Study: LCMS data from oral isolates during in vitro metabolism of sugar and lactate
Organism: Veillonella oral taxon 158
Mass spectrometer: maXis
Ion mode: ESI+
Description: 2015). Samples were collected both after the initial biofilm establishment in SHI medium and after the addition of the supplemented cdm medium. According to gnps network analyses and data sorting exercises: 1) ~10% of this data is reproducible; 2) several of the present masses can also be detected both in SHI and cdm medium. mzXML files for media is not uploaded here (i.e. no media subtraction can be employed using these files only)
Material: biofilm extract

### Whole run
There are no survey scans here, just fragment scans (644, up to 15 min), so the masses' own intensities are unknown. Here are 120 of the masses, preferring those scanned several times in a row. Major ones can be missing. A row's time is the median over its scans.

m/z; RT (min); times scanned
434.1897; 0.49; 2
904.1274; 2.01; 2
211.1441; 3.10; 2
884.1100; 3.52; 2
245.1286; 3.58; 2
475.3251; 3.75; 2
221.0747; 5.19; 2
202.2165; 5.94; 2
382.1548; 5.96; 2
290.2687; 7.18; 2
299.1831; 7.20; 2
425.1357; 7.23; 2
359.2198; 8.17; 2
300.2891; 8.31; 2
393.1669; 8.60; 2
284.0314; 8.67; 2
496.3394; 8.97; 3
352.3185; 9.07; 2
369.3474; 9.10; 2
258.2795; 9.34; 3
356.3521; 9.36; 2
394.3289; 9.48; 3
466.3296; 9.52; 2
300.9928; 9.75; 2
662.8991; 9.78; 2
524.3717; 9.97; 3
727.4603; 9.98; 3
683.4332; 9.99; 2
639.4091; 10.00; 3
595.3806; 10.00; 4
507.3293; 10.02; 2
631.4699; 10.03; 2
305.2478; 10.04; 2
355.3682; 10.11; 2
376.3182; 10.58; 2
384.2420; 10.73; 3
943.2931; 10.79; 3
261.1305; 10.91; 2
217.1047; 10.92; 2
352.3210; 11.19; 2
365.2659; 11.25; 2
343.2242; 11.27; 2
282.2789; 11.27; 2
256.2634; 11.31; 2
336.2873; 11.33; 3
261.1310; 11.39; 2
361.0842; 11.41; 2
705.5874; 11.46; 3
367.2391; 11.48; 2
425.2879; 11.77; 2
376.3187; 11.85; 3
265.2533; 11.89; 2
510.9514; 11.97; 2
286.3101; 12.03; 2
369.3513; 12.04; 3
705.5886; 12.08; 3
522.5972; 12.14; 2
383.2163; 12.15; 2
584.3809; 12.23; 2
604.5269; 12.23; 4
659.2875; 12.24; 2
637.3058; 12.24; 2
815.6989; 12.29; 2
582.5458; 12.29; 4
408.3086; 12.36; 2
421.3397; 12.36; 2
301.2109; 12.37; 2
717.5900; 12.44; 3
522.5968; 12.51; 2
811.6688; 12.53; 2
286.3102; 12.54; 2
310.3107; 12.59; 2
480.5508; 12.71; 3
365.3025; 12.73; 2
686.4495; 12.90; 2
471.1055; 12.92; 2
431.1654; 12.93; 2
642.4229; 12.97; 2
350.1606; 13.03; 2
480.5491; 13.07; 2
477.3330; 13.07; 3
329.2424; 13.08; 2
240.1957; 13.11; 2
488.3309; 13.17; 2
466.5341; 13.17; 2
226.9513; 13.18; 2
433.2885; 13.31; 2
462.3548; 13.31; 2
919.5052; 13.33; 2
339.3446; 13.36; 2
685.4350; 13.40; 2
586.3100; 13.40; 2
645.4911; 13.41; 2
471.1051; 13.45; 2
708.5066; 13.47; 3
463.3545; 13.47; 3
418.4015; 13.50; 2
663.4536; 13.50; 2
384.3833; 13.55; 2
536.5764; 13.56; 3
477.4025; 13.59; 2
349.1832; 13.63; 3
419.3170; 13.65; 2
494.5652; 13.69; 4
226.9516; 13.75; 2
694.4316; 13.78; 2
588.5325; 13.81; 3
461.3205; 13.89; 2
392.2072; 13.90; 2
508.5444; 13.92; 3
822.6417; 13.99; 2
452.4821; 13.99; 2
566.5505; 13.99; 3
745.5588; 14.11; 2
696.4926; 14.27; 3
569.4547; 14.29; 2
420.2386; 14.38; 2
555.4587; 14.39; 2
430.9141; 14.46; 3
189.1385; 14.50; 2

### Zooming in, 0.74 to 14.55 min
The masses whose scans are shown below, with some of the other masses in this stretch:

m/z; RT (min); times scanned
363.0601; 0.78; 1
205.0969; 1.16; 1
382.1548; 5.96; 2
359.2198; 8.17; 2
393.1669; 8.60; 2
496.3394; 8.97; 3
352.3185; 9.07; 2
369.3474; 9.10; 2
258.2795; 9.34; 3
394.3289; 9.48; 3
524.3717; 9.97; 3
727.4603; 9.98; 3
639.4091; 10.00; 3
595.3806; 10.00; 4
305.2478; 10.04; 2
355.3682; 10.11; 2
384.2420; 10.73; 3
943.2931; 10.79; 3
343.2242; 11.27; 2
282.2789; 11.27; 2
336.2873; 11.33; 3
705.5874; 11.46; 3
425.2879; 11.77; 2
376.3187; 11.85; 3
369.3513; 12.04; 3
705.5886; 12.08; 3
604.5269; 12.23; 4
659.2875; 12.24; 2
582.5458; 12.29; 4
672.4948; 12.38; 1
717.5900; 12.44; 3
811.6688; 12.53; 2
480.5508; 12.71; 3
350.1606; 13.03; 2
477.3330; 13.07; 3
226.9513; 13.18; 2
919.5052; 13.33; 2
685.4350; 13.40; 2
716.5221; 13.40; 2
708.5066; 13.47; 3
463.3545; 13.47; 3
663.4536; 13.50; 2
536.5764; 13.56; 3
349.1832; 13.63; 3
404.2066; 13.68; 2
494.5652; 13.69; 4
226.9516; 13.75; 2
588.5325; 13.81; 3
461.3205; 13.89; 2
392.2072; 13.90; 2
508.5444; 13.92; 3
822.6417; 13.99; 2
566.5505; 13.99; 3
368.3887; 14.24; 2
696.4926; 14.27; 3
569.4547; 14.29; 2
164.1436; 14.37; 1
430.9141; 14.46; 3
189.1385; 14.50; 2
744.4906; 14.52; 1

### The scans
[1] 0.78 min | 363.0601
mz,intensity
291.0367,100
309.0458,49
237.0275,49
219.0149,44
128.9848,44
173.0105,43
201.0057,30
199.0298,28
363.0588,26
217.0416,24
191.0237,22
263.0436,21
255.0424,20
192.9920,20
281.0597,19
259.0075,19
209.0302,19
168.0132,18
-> Likely metal adduct ion. A better scan would help confirm this.

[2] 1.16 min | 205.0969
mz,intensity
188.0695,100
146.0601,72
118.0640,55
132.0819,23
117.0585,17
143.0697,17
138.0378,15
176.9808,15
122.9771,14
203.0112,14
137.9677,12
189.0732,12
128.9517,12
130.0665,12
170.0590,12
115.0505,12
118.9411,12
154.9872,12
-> Assigned product ions: 188.0695 C11H10NO2+, 146.0601 C9H8NO+. The ion is C11H13N2O2+.
Candidates for C11H12N2O2 [M+H]+, with the chance of each: Tryptophan, NC(Cc1c[nH]c2ccccc12)C(=O)O 0.24; something else 0.76

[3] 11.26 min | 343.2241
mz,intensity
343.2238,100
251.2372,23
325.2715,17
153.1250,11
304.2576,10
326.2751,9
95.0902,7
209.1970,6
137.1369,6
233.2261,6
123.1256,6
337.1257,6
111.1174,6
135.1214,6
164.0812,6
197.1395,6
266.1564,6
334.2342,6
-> Low-mass fragments fit 111.1174 C8H15+. Formula: undetermined. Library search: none.

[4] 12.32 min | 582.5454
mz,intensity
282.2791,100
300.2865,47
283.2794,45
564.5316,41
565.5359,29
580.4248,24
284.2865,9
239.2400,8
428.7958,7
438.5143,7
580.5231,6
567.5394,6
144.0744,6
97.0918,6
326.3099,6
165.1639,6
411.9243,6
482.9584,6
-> Likely formula C36H71NO4 ([M+H]+, ion C36H72NO4+).

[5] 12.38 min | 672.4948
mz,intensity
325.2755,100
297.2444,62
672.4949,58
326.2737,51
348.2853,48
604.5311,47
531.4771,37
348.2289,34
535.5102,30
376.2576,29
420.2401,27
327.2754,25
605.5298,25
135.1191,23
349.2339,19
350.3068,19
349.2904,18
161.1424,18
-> Neutral losses: C2H8NO4P to 531.4771. Formula: undetermined. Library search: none.

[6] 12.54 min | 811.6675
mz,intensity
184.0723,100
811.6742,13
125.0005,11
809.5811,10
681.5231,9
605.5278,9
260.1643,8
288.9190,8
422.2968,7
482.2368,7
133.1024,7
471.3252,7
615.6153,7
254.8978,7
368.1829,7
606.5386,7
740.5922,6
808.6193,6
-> Peaks explained: 681.5231 C40H74O6P+, 260.1643 C16H22NO2+, 184.0723 C5H15NO4P+, 125.0005 C2H6O4P+. Lipid: SM 42:3;O2 (C47H91N2O6P, [M+H]+). Sum composition; the individual chains are not resolved.

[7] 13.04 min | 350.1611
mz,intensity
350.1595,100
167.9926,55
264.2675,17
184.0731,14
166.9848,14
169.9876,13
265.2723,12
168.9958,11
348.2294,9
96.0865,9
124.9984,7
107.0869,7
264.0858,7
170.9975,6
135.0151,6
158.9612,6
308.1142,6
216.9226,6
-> Neutral losses: C3H6 to 308.1142. Low-mass fragments fit 107.0869 C8H11+. Formula: undetermined. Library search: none.

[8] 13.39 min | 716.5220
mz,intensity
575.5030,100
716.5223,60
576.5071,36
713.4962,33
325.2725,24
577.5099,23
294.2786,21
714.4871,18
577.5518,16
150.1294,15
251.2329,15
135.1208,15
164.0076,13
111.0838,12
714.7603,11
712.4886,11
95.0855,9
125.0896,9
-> Fragment formulas: 575.5030 C37H67O4+, 325.2725 C20H37O3+, 294.2786 C19H36NO+. [M+H]+ of PE 34:2, C39H74NO8P (rule-based lipid annotation).

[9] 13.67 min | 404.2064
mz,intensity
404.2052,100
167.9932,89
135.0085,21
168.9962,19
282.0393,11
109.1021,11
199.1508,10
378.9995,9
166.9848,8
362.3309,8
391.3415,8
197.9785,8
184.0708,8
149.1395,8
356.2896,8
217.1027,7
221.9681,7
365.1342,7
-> Low-mass fragments fit 149.1395 C5H17N4O+, 109.1021 C8H13+. Formula: undetermined. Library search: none.

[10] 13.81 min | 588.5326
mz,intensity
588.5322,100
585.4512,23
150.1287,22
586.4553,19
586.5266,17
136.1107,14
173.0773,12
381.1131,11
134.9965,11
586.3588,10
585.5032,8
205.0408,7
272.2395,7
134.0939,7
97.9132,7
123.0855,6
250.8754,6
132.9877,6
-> Ion formula probably C36H71NNaO3+. This ion alone may not settle the call.

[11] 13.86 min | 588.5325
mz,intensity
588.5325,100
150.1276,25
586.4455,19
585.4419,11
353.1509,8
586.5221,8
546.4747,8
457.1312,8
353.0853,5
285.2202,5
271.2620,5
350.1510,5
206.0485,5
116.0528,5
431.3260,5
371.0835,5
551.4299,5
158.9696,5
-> The ion is C36H71NNaO3+. This ion alone may not settle the call.

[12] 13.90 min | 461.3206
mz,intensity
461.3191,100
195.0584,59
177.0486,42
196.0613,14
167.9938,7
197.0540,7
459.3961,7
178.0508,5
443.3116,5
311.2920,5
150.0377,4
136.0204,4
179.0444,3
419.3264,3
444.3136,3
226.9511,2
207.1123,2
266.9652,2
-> Likely formula C27H44N2O2S ([M+H]+, ion C27H45N2O2S+).
Candidates for C27H44N2O2S [M+H]+, with the chance of each: CCCCCCCCCCCCCCCCCC(=O)OCCNc1nc2ccccc2s1 (in silico) 0.14; something else 0.86

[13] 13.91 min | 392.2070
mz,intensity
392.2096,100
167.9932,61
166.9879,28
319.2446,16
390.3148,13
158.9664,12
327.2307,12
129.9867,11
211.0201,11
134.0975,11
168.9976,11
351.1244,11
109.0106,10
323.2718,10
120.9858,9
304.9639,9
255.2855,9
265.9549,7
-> Ion formula probably C22H34NOS2+. A better scan would help confirm this.

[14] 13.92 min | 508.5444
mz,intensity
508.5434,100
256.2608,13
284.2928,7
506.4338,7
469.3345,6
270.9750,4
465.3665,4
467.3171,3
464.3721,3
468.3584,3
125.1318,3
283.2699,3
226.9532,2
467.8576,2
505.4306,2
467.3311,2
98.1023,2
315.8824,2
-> Ion formula probably C34H70NO+. A better scan would help confirm this.

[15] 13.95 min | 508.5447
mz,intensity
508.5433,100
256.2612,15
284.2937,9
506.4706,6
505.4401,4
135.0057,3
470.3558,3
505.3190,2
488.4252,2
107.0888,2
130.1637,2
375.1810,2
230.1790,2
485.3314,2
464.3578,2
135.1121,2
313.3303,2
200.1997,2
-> Ion formula probably C34H70NO+. A better scan would help confirm this.

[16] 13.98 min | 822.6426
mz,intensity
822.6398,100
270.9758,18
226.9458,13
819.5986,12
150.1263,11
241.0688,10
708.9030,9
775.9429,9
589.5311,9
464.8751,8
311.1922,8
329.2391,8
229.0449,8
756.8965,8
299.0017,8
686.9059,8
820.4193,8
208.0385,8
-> Ion formula probably C46H89NNaO9+. This ion alone may not settle the call.

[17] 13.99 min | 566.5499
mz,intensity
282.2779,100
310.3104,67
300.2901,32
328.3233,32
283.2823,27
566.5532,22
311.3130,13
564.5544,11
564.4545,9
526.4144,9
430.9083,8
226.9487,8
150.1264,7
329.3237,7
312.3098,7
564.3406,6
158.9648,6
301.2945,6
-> Assigned product ions: 328.3233 C20H42NO2+, 310.3104 C20H40NO+, 300.2901 C18H38NO2+, 282.2779 C18H36NO+, 150.1264 C10H16N+. Likely formula C36H71NO3 ([M+H]+, ion C36H72NO3+).
Candidates for C36H71NO3 [M+H]+, with the chance of each: CCCCCCCCCCCCCCCCCC(=O)NCCOC(=O)CCCCCCCCCCCCCCC (in silico) 0.08; CCCCCCCCCCCCCCCCCC(=O)OCCNC(=O)CCCCCCCCCCCCCCC (in silico) 0.06; N-hexadecanoyl-N-(2-hydroxyethyl)octadecanamide, CCCCCCCCCCCCCCCCCC(=O)N(CCO)C(=O)CCCCCCCCCCCCCCC 0.05; something else 0.81

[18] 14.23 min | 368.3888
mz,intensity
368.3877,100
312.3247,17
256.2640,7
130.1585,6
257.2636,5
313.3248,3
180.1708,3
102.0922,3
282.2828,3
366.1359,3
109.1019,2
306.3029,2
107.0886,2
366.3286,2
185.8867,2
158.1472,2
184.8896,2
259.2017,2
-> Neutral losses: C4H8 to 312.3247. Assigned product ions: 312.3247 C20H42NO+, 256.2640 C16H34NO+, 130.1585 C8H20N+, 109.1019 C8H13+, 102.0922 C5H12NO+. Ion formula probably C24H50NO+.

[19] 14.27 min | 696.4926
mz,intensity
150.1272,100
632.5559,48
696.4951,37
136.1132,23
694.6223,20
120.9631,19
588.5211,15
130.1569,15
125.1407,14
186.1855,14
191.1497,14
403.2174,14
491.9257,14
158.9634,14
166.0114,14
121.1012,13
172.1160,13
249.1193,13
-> Low-mass fragments fit 136.1132 C9H14N+, 130.1569 C8H20N+. Formula: undetermined. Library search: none.

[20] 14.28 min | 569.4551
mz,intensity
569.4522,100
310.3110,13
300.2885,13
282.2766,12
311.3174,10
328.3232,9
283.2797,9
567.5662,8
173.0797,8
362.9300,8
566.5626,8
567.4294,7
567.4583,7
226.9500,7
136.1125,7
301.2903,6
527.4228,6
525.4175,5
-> Low-mass fragments fit 136.1125 C9H14N+. Candidate ion formulas, none certain: C32H61N2O6+, score 0.08. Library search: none.

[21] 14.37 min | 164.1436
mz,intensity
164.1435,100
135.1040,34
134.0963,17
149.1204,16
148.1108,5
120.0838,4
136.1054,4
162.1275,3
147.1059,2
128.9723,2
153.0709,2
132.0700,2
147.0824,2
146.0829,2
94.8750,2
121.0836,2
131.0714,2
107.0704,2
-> Likely formula C11H17N ([M+H]+, ion C11H18N+). A better scan would help confirm this.

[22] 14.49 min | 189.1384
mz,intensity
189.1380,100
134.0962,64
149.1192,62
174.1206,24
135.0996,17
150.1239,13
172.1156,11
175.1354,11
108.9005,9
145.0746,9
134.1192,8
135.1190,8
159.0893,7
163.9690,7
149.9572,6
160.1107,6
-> The ion is C12H17N2+. A better scan would help confirm this.

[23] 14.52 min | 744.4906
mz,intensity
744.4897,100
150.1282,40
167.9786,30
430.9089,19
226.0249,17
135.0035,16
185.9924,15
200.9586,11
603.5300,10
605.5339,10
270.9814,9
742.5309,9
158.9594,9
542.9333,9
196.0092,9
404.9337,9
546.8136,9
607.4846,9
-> Low-mass fragments fit 150.1282 C10H16N+. Formula: undetermined. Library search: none.

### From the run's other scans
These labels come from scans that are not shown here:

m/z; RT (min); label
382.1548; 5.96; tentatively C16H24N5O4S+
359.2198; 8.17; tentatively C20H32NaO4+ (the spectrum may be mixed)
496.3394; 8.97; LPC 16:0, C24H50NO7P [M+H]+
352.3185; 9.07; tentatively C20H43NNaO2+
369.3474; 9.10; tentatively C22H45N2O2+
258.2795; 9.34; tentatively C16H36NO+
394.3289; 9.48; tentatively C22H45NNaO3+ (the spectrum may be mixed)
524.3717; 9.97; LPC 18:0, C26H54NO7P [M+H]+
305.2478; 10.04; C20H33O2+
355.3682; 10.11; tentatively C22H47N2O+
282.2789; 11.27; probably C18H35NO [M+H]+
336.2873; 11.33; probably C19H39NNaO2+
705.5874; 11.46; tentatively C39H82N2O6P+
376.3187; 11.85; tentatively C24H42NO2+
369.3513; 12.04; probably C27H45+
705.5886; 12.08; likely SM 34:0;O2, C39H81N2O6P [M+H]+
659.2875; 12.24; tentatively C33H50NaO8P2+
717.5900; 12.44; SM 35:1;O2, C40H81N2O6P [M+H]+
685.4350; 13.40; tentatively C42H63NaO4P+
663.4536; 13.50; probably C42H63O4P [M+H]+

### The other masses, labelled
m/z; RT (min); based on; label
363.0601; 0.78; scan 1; probably a metal adduct ion
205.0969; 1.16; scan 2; C11H13N2O2+
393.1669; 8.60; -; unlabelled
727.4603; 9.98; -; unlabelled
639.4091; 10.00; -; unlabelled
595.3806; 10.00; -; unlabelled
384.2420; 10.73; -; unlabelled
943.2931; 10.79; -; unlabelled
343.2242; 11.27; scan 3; unlabelled
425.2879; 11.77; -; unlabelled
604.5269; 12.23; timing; probably [M+Na]+ of the molecule that gives 582.5458 (C36H71NO4)
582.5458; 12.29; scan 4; probably C36H71NO4 [M+H]+
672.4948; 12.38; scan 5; unlabelled
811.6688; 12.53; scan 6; SM 42:3;O2, C47H91N2O6P [M+H]+
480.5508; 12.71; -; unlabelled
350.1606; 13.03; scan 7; unlabelled
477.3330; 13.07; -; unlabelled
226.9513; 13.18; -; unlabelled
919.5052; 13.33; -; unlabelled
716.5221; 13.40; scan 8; PE 34:2, C39H74NO8P [M+H]+
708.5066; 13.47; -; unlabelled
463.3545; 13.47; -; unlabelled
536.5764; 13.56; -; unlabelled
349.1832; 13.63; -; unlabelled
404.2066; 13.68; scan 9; unlabelled
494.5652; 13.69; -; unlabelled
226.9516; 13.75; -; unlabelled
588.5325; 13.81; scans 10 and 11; tentatively C36H71NNaO3+
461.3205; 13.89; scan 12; probably C27H44N2O2S [M+H]+
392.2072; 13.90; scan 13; tentatively C22H34NOS2+
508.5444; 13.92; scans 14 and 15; tentatively C34H70NO+
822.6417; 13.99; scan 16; tentatively C46H89NNaO9+
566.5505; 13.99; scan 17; probably C36H71NO3 [M+H]+
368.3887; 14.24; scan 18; tentatively C24H50NO+
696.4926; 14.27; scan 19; unlabelled
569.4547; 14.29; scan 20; unlabelled
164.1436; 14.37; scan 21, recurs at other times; probably C11H17N [M+H]+ (perhaps background, or a peak's tail)
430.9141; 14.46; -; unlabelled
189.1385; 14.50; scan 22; probably C12H17N2+
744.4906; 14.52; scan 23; unlabelled

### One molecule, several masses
- At 12.29 min, 2 masses probably come from one molecule, C36H71NO4: 582.5458 [M+H]+ and 604.5269 [M+Na]+.